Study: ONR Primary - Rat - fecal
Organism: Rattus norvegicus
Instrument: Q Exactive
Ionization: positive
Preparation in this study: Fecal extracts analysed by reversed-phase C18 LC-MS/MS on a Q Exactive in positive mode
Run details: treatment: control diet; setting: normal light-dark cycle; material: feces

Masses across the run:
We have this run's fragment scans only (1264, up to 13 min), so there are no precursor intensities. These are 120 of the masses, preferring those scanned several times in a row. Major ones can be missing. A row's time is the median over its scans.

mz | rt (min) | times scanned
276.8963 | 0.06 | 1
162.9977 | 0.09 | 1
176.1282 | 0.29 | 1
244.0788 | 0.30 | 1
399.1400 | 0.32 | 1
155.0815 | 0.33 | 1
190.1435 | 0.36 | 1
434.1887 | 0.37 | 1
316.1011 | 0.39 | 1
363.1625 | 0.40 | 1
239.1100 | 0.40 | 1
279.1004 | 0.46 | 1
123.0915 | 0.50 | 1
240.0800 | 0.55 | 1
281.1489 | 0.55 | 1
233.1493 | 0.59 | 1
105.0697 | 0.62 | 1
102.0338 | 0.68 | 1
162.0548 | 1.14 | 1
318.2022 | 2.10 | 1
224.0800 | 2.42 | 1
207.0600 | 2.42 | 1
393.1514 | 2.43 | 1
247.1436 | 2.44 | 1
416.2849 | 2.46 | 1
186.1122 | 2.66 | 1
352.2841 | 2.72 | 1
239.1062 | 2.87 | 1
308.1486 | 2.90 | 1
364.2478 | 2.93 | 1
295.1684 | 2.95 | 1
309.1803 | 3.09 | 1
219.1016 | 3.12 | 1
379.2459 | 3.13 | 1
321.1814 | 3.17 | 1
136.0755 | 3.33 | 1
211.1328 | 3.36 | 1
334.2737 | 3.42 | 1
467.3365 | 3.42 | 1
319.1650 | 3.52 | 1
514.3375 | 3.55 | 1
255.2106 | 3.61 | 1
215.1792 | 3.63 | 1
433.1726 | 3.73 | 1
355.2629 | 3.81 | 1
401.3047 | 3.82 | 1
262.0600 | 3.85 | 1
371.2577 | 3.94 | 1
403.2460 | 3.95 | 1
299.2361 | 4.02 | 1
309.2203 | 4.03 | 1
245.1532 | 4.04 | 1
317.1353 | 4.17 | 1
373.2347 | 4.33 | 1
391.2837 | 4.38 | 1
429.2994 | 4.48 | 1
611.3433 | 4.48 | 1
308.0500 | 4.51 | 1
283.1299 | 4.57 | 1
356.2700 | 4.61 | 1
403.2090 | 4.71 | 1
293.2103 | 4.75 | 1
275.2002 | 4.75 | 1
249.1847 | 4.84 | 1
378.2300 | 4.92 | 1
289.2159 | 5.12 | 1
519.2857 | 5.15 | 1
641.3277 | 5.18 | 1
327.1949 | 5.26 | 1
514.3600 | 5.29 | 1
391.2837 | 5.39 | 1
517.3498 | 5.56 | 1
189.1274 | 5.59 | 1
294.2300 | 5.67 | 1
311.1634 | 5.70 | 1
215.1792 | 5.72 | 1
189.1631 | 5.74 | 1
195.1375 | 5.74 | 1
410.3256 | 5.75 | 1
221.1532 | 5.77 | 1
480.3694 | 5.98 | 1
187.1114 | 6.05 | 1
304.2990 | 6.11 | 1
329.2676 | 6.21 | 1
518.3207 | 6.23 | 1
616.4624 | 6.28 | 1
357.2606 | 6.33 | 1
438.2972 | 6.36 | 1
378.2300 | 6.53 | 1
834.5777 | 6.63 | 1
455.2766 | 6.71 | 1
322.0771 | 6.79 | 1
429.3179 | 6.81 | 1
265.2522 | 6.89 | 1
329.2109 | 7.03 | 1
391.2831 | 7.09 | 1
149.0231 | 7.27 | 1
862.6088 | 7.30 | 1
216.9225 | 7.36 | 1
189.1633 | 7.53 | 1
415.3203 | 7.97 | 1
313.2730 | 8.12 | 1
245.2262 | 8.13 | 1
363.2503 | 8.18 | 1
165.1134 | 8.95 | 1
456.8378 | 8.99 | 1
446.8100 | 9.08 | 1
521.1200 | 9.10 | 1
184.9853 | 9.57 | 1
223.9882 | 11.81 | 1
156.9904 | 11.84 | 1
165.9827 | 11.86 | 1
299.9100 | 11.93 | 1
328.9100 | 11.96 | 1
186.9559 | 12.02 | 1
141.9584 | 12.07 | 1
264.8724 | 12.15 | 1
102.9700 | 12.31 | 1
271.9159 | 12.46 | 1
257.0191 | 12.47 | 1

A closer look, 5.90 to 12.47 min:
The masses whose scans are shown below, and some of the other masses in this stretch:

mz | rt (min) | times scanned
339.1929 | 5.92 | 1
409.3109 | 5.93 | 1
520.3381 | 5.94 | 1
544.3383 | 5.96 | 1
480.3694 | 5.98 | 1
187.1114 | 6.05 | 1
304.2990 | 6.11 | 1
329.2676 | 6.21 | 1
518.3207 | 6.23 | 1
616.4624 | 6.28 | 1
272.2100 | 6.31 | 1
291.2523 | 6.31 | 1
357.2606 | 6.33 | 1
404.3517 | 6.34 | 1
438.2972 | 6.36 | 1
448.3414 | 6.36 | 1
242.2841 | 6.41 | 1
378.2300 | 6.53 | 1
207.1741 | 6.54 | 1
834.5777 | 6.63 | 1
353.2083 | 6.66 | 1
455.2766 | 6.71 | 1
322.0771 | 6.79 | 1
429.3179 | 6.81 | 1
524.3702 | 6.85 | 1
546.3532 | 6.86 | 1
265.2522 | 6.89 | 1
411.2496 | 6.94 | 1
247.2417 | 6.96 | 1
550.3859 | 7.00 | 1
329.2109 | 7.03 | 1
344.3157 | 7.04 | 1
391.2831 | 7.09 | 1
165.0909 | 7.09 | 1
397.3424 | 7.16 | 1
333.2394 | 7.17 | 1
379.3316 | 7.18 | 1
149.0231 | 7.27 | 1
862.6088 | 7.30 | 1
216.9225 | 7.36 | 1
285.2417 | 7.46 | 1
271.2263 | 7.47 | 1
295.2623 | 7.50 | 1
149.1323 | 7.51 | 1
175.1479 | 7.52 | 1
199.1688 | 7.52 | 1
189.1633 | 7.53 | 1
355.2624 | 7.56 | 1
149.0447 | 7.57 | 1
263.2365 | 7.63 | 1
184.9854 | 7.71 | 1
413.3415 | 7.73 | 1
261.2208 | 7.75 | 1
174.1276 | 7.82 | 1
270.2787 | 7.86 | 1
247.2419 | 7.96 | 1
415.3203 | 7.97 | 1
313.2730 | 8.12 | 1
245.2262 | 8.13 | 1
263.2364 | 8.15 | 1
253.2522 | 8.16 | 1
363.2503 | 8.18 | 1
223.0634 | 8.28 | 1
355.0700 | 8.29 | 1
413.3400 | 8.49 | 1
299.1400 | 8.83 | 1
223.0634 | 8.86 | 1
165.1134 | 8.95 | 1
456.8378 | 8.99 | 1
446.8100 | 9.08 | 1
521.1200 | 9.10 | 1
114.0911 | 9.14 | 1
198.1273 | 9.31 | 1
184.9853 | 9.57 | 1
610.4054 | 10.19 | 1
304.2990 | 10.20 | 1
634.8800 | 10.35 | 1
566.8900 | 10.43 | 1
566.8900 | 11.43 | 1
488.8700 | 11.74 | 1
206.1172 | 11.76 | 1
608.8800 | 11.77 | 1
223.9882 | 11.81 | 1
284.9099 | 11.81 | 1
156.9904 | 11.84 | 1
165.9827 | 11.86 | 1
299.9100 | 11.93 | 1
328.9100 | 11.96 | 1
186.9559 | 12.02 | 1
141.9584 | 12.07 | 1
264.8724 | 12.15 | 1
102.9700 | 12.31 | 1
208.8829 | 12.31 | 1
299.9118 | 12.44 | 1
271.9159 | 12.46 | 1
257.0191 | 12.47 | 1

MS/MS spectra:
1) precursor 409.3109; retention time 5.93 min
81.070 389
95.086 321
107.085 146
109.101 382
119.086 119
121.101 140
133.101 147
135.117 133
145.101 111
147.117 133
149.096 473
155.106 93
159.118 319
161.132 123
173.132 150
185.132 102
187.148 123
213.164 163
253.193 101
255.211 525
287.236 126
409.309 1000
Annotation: Ion formula probably C28H41O2+. This ion alone may not settle the call.
Fragment ions:
- m/z 81.070 C6H9+
- m/z 95.086 C7H11+
- m/z 107.085 C8H11+
- m/z 109.101 C8H13+
- m/z 119.086 C9H11+
- m/z 121.101 C9H13+
- m/z 133.101 C10H13+
- m/z 135.117 C10H15+
- m/z 145.101 C11H13+
- m/z 147.117 C11H15+
- m/z 149.096 C10H13O+
- m/z 159.118 C12H15+
- m/z 161.132 C12H17+
- m/z 173.132 C13H17+
- m/z 185.132 C14H17+
- m/z 187.148 C14H19+
- m/z 213.164 C16H21+
- m/z 255.211 C19H27+
- m/z 287.236 C20H31O+
- m/z 409.309 C28H41O2+ (precursor)

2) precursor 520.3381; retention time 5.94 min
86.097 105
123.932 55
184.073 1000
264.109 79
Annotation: Likely the lipid LPC 18:2 (C26H50NO7P, [M+H]+).
Fragment ions:
- m/z 86.097 C5H12N+
- m/z 184.073 C5H15NO4P+

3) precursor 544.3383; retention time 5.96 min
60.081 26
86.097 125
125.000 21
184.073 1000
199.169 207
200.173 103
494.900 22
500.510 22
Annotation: A weak lead: LPC 20:4, C28H50NO7P, [M+H]+.
Fragment ions:
- m/z 86.097 C5H12N+
- m/z 184.073 C5H15NO4P+
- m/z 199.169 C12H23O2+

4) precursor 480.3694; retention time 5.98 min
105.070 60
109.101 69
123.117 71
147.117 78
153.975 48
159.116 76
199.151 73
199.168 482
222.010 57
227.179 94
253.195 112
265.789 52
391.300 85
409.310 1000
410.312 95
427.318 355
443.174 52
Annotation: Ion C28H50NO5+, likely [M+NH4]+ of C28H46O5; structure open. Class: Steroids and steroid derivatives.
Fragment ions:
- m/z 105.070 C8H9+
- m/z 109.101 C8H13+
- m/z 123.117 C9H15+
- m/z 147.117 C11H15+
- m/z 159.116 C12H15+
- m/z 199.168 C12H23O2+
- m/z 227.179 C17H23+
- m/z 253.195 C19H25+
- m/z 391.300 C28H39O+
- m/z 409.310 C28H41O2+

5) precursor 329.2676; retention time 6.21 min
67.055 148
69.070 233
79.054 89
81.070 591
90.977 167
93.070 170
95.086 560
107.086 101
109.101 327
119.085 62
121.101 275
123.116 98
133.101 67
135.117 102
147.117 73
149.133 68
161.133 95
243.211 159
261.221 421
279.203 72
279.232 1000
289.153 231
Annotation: Ion C19H37O4+, likely [M+H]+ of C19H36O4; structure open.
Fragment ions:
- m/z 67.055 C5H7+
- m/z 69.070 C5H9+
- m/z 79.054 C6H7+
- m/z 81.070 C6H9+
- m/z 93.070 C7H9+
- m/z 95.086 C7H11+
- m/z 107.086 C8H11+
- m/z 109.101 C8H13+
- m/z 119.085 C9H11+
- m/z 121.101 C9H13+
- m/z 123.116 C9H15+
- m/z 133.101 C10H13+
- m/z 135.117 C10H15+
- m/z 147.117 C11H15+
- m/z 149.133 C11H17+
- m/z 161.133 C12H17+
- m/z 243.211 C18H27+
- m/z 261.221 C18H29O+
- m/z 279.232 C18H31O2+

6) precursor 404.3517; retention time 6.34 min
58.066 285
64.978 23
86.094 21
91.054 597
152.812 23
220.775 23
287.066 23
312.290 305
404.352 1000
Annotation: Ion C26H46NO2+, likely [M]+ of C26H46NO2; structure open.
Fragment ions:
- m/z 58.066 C3H8N+
- m/z 91.054 C7H7+
- m/z 312.290 C19H38NO2+ (loss of C7H8)
- m/z 404.352 C26H46NO2+ (precursor)

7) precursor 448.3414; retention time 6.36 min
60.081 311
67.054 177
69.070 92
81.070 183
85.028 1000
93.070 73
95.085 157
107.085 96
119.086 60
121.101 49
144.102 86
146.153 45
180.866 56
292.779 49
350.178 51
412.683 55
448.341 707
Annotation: C27H45NO4, seen as [M+H]+: CAR 20:4. (acylcarnitine).
Fragment ions:
- m/z 60.081 C3H10N+
- m/z 67.054 C5H7+
- m/z 69.070 C5H9+
- m/z 81.070 C6H9+
- m/z 85.028 C4H5O2+
- m/z 93.070 C7H9+
- m/z 95.085 C7H11+
- m/z 107.085 C8H11+
- m/z 119.086 C9H11+
- m/z 448.341 C27H46NO4+ (precursor)

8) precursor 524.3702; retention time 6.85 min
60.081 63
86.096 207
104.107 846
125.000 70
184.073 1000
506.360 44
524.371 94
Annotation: LPC 18:0, C26H54NO7P, [M+H]+; lysophosphatidylcholine by its class-specific fragments.
Fragment ions:
- m/z 60.081 C3H10N+
- m/z 86.096 C5H12N+
- m/z 104.107 C5H14NO+
- m/z 125.000 C2H6O4P+
- m/z 184.073 C5H15NO4P+
- m/z 506.360 C26H53NO6P+ (loss of H2O)
- m/z 524.371 C26H55NO7P+ (precursor)

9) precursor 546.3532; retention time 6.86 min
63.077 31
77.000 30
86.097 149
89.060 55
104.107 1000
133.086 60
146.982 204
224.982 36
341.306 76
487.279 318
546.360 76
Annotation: Appears at about the same time as scan 8, and together they fit one molecule, C26H54NO7P, as [M+H]+ there and [M+Na]+ here. [M+Na]+ of LPC 18:0, C26H54NO7P; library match, given at the level the spectrum supports.
Fragment ions:
- m/z 86.097 C5H12N+
- m/z 104.107 C5H14NO+
- m/z 146.982 C2H5NaO4P+
- m/z 341.306 C21H41O3+
- m/z 487.279 C23H45NaO7P+ (loss of C3H9N)

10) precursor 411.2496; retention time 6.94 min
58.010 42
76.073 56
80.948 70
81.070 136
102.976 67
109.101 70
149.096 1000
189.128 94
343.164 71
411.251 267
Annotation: Ion formula probably C24H36NaO4+. This ion alone may not settle the call.
Fragment ions:
- m/z 81.070 C6H9+
- m/z 109.101 C8H13+
- m/z 149.096 C10H13O+
- m/z 189.128 C13H17O+
- m/z 411.251 C24H36NaO4+ (precursor)

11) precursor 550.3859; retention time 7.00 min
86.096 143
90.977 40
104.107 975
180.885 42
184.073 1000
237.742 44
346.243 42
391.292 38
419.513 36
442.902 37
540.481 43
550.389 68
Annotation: [M+H]+ of LPC 20:1, C28H56NO7P (rule-based lipid annotation).
Fragment ions:
- m/z 86.096 C5H12N+
- m/z 104.107 C5H14NO+
- m/z 184.073 C5H15NO4P+
- m/z 550.389 C28H57NO7P+ (precursor)

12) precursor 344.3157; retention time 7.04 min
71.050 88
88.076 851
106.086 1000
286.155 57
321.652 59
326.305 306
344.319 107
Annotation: Ion C20H42NO3+, likely [M+H]+ of C20H41NO3; structure open. Class: Fatty Acyls.
Fragment ions:
- m/z 71.050 C4H7O+
- m/z 88.076 C4H10NO+
- m/z 106.086 C4H12NO2+
- m/z 326.305 C20H40NO2+ (loss of H2O)
- m/z 344.319 C20H42NO3+ (precursor)
Ranked candidates for C20H41NO3 [M+H]+:
- N,N-bis(2-hydroxyethyl)hexadecanamide, CCCCCCCCCCCCCCCC(=O)N(CCO)CCO 0.28
- not listed 0.72

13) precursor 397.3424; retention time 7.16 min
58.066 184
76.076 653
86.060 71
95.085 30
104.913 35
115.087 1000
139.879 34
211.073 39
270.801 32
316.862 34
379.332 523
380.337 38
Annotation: Ion C23H45N2O3+, likely [M+H]+ of C23H44N2O3; structure open. Class: Carboxylic acids and derivatives.
Fragment ions:
- m/z 58.066 C3H8N+
- m/z 76.076 C3H10NO+
- m/z 86.060 C4H8NO+
- m/z 115.087 C5H11N2O+
- m/z 379.332 C23H43N2O2+ (loss of H2O)

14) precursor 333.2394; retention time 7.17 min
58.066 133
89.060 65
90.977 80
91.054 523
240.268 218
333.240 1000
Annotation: Composition C19H34NaO3+; not identified further. This ion alone may not settle the call.
Fragment ions:
- m/z 91.054 C7H7+
- m/z 333.240 C19H34NaO3+ (precursor)

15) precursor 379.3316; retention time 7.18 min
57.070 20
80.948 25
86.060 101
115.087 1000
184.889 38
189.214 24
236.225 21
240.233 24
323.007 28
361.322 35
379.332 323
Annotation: Appears at about the same time as scan 13, and together they fit one molecule, C23H44N2O3, as [M+H]+ there and [M+H-H2O]+ here. The ion is then C23H43N2O2+.
Fragment ions:
- m/z 86.060 C4H8NO+
- m/z 115.087 C5H11N2O+
- m/z 379.332 C23H43N2O2+ (precursor)

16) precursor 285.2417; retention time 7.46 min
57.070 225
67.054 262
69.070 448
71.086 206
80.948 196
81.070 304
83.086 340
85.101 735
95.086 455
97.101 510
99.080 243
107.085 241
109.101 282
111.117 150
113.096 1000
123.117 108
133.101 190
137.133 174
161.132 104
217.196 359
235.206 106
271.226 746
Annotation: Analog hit: FA 18:2;O | [M+H]+ | delta -12.0000 | -C. Formula C17H32O3, [M+H]+. The formula is firmer than the structure.
Fragment ions:
- m/z 57.070 C4H9+
- m/z 67.054 C5H7+
- m/z 69.070 C5H9+
- m/z 71.086 C5H11+
- m/z 81.070 C6H9+
- m/z 83.086 C6H11+
- m/z 85.101 C6H13+
- m/z 95.086 C7H11+
- m/z 97.101 C7H13+
- m/z 99.080 C6H11O+
- m/z 107.085 C8H11+
- m/z 109.101 C8H13+
- m/z 111.117 C8H15+
- m/z 113.096 C7H13O+
- m/z 123.117 C9H15+
- m/z 133.101 C10H13+
- m/z 137.133 C10H17+

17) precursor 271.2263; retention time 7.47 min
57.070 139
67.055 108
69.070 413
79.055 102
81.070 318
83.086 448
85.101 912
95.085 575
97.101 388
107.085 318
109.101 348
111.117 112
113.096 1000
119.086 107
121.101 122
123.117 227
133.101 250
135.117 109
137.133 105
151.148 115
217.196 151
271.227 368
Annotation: Composition C16H31O3+; not identified further.
Fragment ions:
- m/z 57.070 C4H9+
- m/z 67.055 C5H7+
- m/z 69.070 C5H9+
- m/z 79.055 C6H7+
- m/z 81.070 C6H9+
- m/z 83.086 C6H11+
- m/z 85.101 C6H13+
- m/z 95.085 C7H11+
- m/z 97.101 C7H13+
- m/z 107.085 C8H11+
- m/z 109.101 C8H13+
- m/z 111.117 C8H15+
- m/z 113.096 C7H13O+
- m/z 119.086 C9H11+
- m/z 121.101 C9H13+
- m/z 123.117 C9H15+
- m/z 133.101 C10H13+
- m/z 135.117 C10H15+
- m/z 137.133 C10H17+
- m/z 151.148 C11H19+
- m/z 217.196 C16H25+ (loss of 3 H2O)
- m/z 271.227 C16H31O3+ (precursor)

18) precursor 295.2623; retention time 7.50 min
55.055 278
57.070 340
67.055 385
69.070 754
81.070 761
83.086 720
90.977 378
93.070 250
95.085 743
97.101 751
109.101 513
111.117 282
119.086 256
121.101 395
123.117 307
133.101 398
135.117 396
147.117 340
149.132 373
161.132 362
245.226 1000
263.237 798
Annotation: A weak lead: FA 18:1;O methyl ester, C19H36O3, [M+H-H2O]+.
Fragment ions:
- m/z 55.055 C4H7+
- m/z 57.070 C4H9+
- m/z 67.055 C5H7+
- m/z 69.070 C5H9+
- m/z 81.070 C6H9+
- m/z 83.086 C6H11+
- m/z 93.070 C7H9+
- m/z 95.085 C7H11+
- m/z 97.101 C7H13+
- m/z 109.101 C8H13+
- m/z 111.117 C8H15+
- m/z 119.086 C9H11+
- m/z 121.101 C9H13+
- m/z 123.117 C9H15+
- m/z 133.101 C10H13+
- m/z 135.117 C10H15+
- m/z 147.117 C11H15+
- m/z 149.132 C11H17+
- m/z 161.132 C12H17+
- m/z 245.226 C18H29+
- m/z 263.237 C18H31O+ (loss of CH4O)

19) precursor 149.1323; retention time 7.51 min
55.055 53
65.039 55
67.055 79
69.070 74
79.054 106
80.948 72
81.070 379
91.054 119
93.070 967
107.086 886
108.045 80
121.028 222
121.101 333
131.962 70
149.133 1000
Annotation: Composition C11H17+; not identified further.
Fragment ions:
- m/z 55.055 C4H7+ (loss of C7H10)
- m/z 65.039 C5H5+ (loss of C6H12)
- m/z 67.055 C5H7+ (loss of C6H10)
- m/z 69.070 C5H9+ (loss of C6H8)
- m/z 79.054 C6H7+ (loss of C5H10)
- m/z 81.070 C6H9+ (loss of C5H8)
- m/z 91.054 C7H7+ (loss of C4H10)
- m/z 93.070 C7H9+ (loss of C4H8)
- m/z 107.086 C8H11+ (loss of C3H6)
- m/z 121.101 C9H13+ (loss of C2H4)
- m/z 149.133 C11H17+ (precursor)

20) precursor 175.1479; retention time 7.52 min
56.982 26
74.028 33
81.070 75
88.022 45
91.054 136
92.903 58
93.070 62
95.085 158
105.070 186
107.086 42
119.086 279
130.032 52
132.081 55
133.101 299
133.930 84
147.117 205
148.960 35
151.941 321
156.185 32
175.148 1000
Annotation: Composition C13H19+; not identified further.
Fragment ions:
- m/z 81.070 C6H9+ (loss of C7H10)
- m/z 91.054 C7H7+ (loss of C6H12)
- m/z 93.070 C7H9+ (loss of C6H10)
- m/z 95.085 C7H11+ (loss of C6H8)
- m/z 105.070 C8H9+ (loss of C5H10)
- m/z 107.086 C8H11+ (loss of C5H8)
- m/z 119.086 C9H11+ (loss of C4H8)
- m/z 133.101 C10H13+ (loss of C3H6)
- m/z 147.117 C11H15+ (loss of C2H4)
- m/z 175.148 C13H19+ (precursor)

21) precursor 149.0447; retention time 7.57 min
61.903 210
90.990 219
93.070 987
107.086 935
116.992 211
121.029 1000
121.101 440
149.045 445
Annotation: No formula scored well. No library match.

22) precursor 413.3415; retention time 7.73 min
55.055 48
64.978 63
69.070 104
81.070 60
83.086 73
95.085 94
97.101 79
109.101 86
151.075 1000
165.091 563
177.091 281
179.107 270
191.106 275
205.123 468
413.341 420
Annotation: [M+H]+ of C28H44O2; a weak lead is CC(C)=CCCC(C)CCCC(C)=CCCC1(C)CCc2cc(O)c(C)c(C)c2O1 or something close to it. Class: Prenol lipids.
Fragment ions:
- m/z 55.055 C4H7+
- m/z 69.070 C5H9+
- m/z 81.070 C6H9+
- m/z 83.086 C6H11+
- m/z 95.085 C7H11+
- m/z 97.101 C7H13+
- m/z 109.101 C8H13+
- m/z 151.075 C9H11O2+
- m/z 165.091 C10H13O2+
- m/z 177.091 C11H13O2+
- m/z 179.107 C11H15O2+
- m/z 191.106 C12H15O2+
- m/z 205.123 C13H17O2+
- m/z 413.341 C28H45O2+ (precursor)
Ranked candidates for C28H44O2 [M+H]+:
- CC(C)=CCCC(C)CCCC(C)=CCCC1(C)CCc2cc(O)c(C)c(C)c2O1 0.20
- CC(=CCCC1(C)CCc2c(C)c(O)cc(C)c2O1)CCC=C(C)CCCC(C)C 0.20
- C=CC(C(C)CCC=C(C)CCCC(C)C)C1(C)CCc2c(C)c(O)cc(C)c2O1 0.03
- not listed 0.57

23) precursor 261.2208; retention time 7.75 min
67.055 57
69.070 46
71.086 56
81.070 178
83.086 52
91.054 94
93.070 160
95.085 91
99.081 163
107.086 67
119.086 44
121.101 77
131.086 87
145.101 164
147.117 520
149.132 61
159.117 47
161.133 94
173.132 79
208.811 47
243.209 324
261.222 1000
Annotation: Composition C18H29O+; not identified further.
Fragment ions:
- m/z 67.055 C5H7+
- m/z 69.070 C5H9+
- m/z 71.086 C5H11+
- m/z 81.070 C6H9+
- m/z 83.086 C6H11+
- m/z 91.054 C7H7+
- m/z 93.070 C7H9+
- m/z 95.085 C7H11+
- m/z 99.081 C6H11O+
- m/z 107.086 C8H11+
- m/z 119.086 C9H11+
- m/z 121.101 C9H13+
- m/z 131.086 C10H11+
- m/z 145.101 C11H13+
- m/z 147.117 C11H15+
- m/z 149.132 C11H17+
- m/z 159.117 C12H15+
- m/z 161.133 C12H17+
- m/z 173.132 C13H17+ (loss of C5H12O)
- m/z 261.222 C18H29O+ (precursor)

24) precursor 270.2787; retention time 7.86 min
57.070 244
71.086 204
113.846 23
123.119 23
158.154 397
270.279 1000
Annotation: Ion C17H36NO+, likely [M+H]+ of C17H35NO; structure open.
Fragment ions:
- m/z 57.070 C4H9+
- m/z 71.086 C5H11+
- m/z 158.154 C9H20NO+
- m/z 270.279 C17H36NO+ (precursor)
Ranked candidates for C17H35NO [M+H]+:
- N,N-bis(2-ethylhexyl)formamide, CCCCC(CC)CN(C=O)CC(CC)CCCC 0.28
- N,N-dioctylformamide, CCCCCCCCN(C=O)CCCCCCCC 0.06
- N-octylnonanamide, CCCCCCCCNC(=O)CCCCCCCC 0.04
- not listed 0.62

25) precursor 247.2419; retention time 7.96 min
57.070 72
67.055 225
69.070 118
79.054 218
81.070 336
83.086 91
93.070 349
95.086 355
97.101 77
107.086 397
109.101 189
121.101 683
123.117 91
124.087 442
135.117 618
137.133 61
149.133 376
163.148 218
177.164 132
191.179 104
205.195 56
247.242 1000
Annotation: Composition C18H31+; not identified further.
Fragment ions:
- m/z 57.070 C4H9+
- m/z 67.055 C5H7+
- m/z 69.070 C5H9+
- m/z 79.054 C6H7+
- m/z 81.070 C6H9+
- m/z 83.086 C6H11+
- m/z 93.070 C7H9+
- m/z 95.086 C7H11+
- m/z 97.101 C7H13+
- m/z 107.086 C8H11+
- m/z 109.101 C8H13+
- m/z 121.101 C9H13+
- m/z 123.117 C9H15+
- m/z 135.117 C10H15+
- m/z 137.133 C10H17+
- m/z 149.133 C11H17+ (loss of C7H14)
- m/z 163.148 C12H19+ (loss of C6H12)
- m/z 177.164 C13H21+ (loss of C5H10)
- m/z 191.179 C14H23+ (loss of C4H8)
- m/z 205.195 C15H25+ (loss of C3H6)
- m/z 247.242 C18H31+ (precursor)

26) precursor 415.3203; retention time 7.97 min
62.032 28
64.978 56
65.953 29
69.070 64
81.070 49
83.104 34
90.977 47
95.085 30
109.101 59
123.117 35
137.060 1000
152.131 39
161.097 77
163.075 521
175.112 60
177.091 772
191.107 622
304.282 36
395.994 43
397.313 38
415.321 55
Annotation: Composition C27H43O3+; not identified further.
Fragment ions:
- m/z 69.070 C5H9+
- m/z 81.070 C6H9+
- m/z 109.101 C8H13+
- m/z 137.060 C8H9O2+
- m/z 161.097 C11H13O+
- m/z 163.075 C10H11O2+
- m/z 175.112 C12H15O+
- m/z 177.091 C11H13O2+
- m/z 191.107 C12H15O2+
- m/z 415.321 C27H43O3+ (precursor)

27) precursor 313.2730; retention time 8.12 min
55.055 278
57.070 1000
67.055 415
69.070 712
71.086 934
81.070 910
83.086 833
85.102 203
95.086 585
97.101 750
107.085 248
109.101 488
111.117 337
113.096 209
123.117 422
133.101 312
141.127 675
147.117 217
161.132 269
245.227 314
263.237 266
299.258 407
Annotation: Composition C19H37O3+; not identified further. Class: Fatty Acyls.
Fragment ions:
- m/z 55.055 C4H7+
- m/z 57.070 C4H9+
- m/z 67.055 C5H7+
- m/z 69.070 C5H9+
- m/z 71.086 C5H11+
- m/z 81.070 C6H9+
- m/z 83.086 C6H11+
- m/z 85.102 C6H13+
- m/z 95.086 C7H11+
- m/z 97.101 C7H13+
- m/z 107.085 C8H11+
- m/z 109.101 C8H13+
- m/z 111.117 C8H15+
- m/z 113.096 C7H13O+
- m/z 123.117 C9H15+
- m/z 133.101 C10H13+
- m/z 141.127 C9H17O+
- m/z 147.117 C11H15+
- m/z 161.132 C12H17+
- m/z 245.227 C18H29+
- m/z 263.237 C18H31O+
- m/z 299.258 C18H35O3+ (loss of CH2)

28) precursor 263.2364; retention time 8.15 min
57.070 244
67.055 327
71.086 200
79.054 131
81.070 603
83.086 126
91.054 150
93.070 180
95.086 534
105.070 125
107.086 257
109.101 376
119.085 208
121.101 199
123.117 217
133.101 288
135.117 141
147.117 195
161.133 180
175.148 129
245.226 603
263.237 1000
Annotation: Composition C18H31O+; not identified further. Class: Fatty Acyls.
Fragment ions:
- m/z 57.070 C4H9+
- m/z 67.055 C5H7+
- m/z 71.086 C5H11+
- m/z 79.054 C6H7+
- m/z 81.070 C6H9+
- m/z 83.086 C6H11+
- m/z 91.054 C7H7+
- m/z 93.070 C7H9+
- m/z 95.086 C7H11+
- m/z 105.070 C8H9+
- m/z 107.086 C8H11+
- m/z 109.101 C8H13+
- m/z 119.085 C9H11+
- m/z 121.101 C9H13+
- m/z 123.117 C9H15+
- m/z 133.101 C10H13+
- m/z 135.117 C10H15+
- m/z 147.117 C11H15+
- m/z 161.133 C12H17+
- m/z 175.148 C13H19+ (loss of C5H12O)
- m/z 245.226 C18H29+ (loss of H2O)
- m/z 263.237 C18H31O+ (precursor)

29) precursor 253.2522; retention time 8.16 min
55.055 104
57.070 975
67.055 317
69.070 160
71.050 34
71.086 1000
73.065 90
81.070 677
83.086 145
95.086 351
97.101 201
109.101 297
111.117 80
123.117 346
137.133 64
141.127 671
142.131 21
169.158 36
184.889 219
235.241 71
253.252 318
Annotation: Composition C17H33O+; not identified further. Class: Fatty Acyls.
Fragment ions:
- m/z 55.055 C4H7+
- m/z 57.070 C4H9+
- m/z 67.055 C5H7+
- m/z 69.070 C5H9+
- m/z 71.086 C5H11+
- m/z 73.065 C4H9O+
- m/z 81.070 C6H9+
- m/z 83.086 C6H11+
- m/z 95.086 C7H11+
- m/z 97.101 C7H13+
- m/z 109.101 C8H13+
- m/z 111.117 C8H15+
- m/z 123.117 C9H15+
- m/z 137.133 C10H17+
- m/z 141.127 C9H17O+
- m/z 235.241 C17H31+ (loss of H2O)
- m/z 253.252 C17H33O+ (precursor)

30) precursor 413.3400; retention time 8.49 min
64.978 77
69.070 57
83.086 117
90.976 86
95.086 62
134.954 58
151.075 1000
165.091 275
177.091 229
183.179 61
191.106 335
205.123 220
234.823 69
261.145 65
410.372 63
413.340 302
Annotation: Ion formula probably C28H45O2+. A better scan would help confirm this.
Fragment ions:
- m/z 69.070 C5H9+
- m/z 83.086 C6H11+
- m/z 95.086 C7H11+
- m/z 151.075 C9H11O2+
- m/z 165.091 C10H13O2+
- m/z 177.091 C11H13O2+
- m/z 191.106 C12H15O2+
- m/z 205.123 C13H17O2+
- m/z 413.340 C28H45O2+ (precursor)

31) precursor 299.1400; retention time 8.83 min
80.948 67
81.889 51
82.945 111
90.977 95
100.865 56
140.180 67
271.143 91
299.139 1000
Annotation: Ion formula probably C17H19N2O3+. A better scan would help confirm this.

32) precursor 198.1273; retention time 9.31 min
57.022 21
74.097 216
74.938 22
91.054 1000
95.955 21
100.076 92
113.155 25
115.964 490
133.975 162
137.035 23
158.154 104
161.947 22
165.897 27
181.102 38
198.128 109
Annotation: Composition C14H16N+; not identified further. Class: Benzene and substituted derivatives.
Fragment ions:
- m/z 91.054 C7H7+
- m/z 198.128 C14H16N+ (precursor)

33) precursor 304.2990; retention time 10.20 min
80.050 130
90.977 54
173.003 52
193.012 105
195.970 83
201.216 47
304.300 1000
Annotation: Composition C21H38N+; not identified further.

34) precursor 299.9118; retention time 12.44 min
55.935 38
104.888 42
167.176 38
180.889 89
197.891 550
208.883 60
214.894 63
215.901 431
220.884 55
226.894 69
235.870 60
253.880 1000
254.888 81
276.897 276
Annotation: Likely inorganic or metal-containing ion.

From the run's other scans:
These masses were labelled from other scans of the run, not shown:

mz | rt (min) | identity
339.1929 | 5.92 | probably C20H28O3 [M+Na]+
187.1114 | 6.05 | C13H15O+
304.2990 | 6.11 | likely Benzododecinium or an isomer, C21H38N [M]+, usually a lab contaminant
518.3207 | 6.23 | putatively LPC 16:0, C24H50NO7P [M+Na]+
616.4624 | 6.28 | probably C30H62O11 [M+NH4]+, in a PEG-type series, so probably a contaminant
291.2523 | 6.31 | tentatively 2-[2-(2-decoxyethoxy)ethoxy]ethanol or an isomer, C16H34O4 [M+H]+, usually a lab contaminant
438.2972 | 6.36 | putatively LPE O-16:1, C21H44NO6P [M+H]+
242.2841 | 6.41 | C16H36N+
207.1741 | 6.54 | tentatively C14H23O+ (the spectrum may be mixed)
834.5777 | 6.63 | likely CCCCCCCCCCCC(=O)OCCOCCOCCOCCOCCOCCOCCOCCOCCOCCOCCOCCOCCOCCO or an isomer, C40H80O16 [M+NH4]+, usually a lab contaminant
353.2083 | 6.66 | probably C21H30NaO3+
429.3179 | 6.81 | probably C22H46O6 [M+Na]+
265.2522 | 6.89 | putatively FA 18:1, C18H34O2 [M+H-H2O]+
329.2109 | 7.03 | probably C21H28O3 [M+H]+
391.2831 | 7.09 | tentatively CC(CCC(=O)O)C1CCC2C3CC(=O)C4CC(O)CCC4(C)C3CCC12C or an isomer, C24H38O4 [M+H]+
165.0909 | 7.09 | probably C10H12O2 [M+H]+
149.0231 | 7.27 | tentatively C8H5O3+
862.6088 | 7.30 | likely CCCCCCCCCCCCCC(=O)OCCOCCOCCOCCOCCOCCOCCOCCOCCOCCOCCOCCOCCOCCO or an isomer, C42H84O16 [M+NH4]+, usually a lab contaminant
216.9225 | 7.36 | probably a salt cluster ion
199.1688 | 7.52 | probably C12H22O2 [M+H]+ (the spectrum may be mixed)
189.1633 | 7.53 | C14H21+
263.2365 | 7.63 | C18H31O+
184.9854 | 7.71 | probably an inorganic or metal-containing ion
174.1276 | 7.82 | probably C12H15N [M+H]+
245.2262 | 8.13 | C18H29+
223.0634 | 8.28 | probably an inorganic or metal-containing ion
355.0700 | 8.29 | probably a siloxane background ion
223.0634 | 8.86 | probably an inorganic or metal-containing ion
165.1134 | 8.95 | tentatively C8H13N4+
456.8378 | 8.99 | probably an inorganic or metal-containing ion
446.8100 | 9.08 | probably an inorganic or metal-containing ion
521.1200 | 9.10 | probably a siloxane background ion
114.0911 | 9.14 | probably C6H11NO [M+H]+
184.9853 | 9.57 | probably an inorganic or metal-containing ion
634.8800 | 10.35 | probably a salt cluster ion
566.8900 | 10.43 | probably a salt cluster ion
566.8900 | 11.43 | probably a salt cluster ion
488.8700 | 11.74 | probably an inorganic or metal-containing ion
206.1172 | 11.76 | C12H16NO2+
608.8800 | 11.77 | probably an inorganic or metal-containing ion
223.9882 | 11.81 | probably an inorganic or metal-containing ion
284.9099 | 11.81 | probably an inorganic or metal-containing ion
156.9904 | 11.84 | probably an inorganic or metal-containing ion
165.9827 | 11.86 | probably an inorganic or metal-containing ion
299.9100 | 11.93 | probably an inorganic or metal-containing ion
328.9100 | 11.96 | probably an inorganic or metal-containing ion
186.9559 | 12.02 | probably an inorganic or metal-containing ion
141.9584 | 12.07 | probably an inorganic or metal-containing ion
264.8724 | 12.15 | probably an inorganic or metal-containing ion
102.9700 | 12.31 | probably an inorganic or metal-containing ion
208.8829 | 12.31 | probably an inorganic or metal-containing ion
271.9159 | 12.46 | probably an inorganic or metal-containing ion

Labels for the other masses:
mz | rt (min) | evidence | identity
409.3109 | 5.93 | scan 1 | tentatively C28H41O2+
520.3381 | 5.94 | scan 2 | likely LPC 18:2, C26H50NO7P [M+H]+
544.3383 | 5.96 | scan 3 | tentatively LPC 20:4, C28H50NO7P [M+H]+
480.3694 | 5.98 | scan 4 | probably C28H46O5 [M+NH4]+
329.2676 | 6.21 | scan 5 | probably C19H36O4 [M+H]+
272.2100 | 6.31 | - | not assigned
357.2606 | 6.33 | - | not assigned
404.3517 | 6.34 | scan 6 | probably C26H46NO2 [M]+
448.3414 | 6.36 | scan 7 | putatively CAR 20:4, C27H45NO4 [M+H]+
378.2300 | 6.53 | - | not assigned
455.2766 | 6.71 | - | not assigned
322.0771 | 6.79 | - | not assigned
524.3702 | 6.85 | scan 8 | LPC 18:0, C26H54NO7P [M+H]+
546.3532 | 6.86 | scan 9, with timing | probably [M+Na]+ of the molecule that gives 524.3702 (LPC 18:0)
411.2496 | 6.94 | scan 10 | tentatively C24H36NaO4+
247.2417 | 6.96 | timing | probably [M+H-2H2O]+ of the molecule that gives 265.2522 (putatively FA 18:1)
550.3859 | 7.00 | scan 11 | LPC 20:1, C28H56NO7P [M+H]+
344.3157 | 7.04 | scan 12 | probably C20H41NO3 [M+H]+
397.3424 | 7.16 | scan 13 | probably C23H44N2O3 [M+H]+
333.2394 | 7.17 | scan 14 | probably C19H34NaO3+
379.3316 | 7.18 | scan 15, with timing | probably [M+H-H2O]+ of the molecule that gives 397.3424 (C23H44N2O3)
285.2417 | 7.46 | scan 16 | probably C17H32O3 [M+H]+
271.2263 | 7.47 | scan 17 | C16H31O3+
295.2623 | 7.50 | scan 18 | tentatively FA 18:1;O methyl ester, C19H36O3 [M+H-H2O]+
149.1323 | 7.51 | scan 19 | C11H17+
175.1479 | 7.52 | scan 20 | C13H19+
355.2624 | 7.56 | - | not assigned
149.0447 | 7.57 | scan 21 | not assigned
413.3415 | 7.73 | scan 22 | tentatively CC(C)=CCCC(C)CCCC(C)=CCCC1(C)CCc2cc(O)c(C)c(C)c2O1 or an isomer, C28H44O2 [M+H]+
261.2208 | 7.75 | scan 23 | C18H29O+
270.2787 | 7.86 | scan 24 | probably C17H35NO [M+H]+
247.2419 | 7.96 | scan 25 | C18H31+
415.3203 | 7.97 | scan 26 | C27H43O3+
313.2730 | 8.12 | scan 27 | C19H37O3+
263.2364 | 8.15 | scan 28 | C18H31O+
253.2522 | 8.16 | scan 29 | C17H33O+
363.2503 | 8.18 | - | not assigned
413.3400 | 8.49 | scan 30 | tentatively C28H45O2+
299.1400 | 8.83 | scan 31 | tentatively C17H19N2O3+
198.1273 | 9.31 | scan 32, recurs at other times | C14H16N+ (perhaps background, or a peak's tail)
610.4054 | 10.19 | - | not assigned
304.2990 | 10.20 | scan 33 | probably C21H38N+
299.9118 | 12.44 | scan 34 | probably an inorganic or metal-containing ion
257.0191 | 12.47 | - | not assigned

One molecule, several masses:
- At 6.85 min, 2 masses probably come from one molecule, LPC 18:0 (C26H54NO7P): 524.3702 [M+H]+ and 546.3532 [M+Na]+.
- At 6.89 min, 2 masses probably come from one molecule, putatively FA 18:1 (C18H34O2): 265.2522 [M+H-H2O]+ and 247.2417 [M+H-2H2O]+.
- At 7.16 min, 2 masses probably come from one molecule, C23H44N2O3: 397.3424 [M+H]+ and 379.3316 [M+H-H2O]+.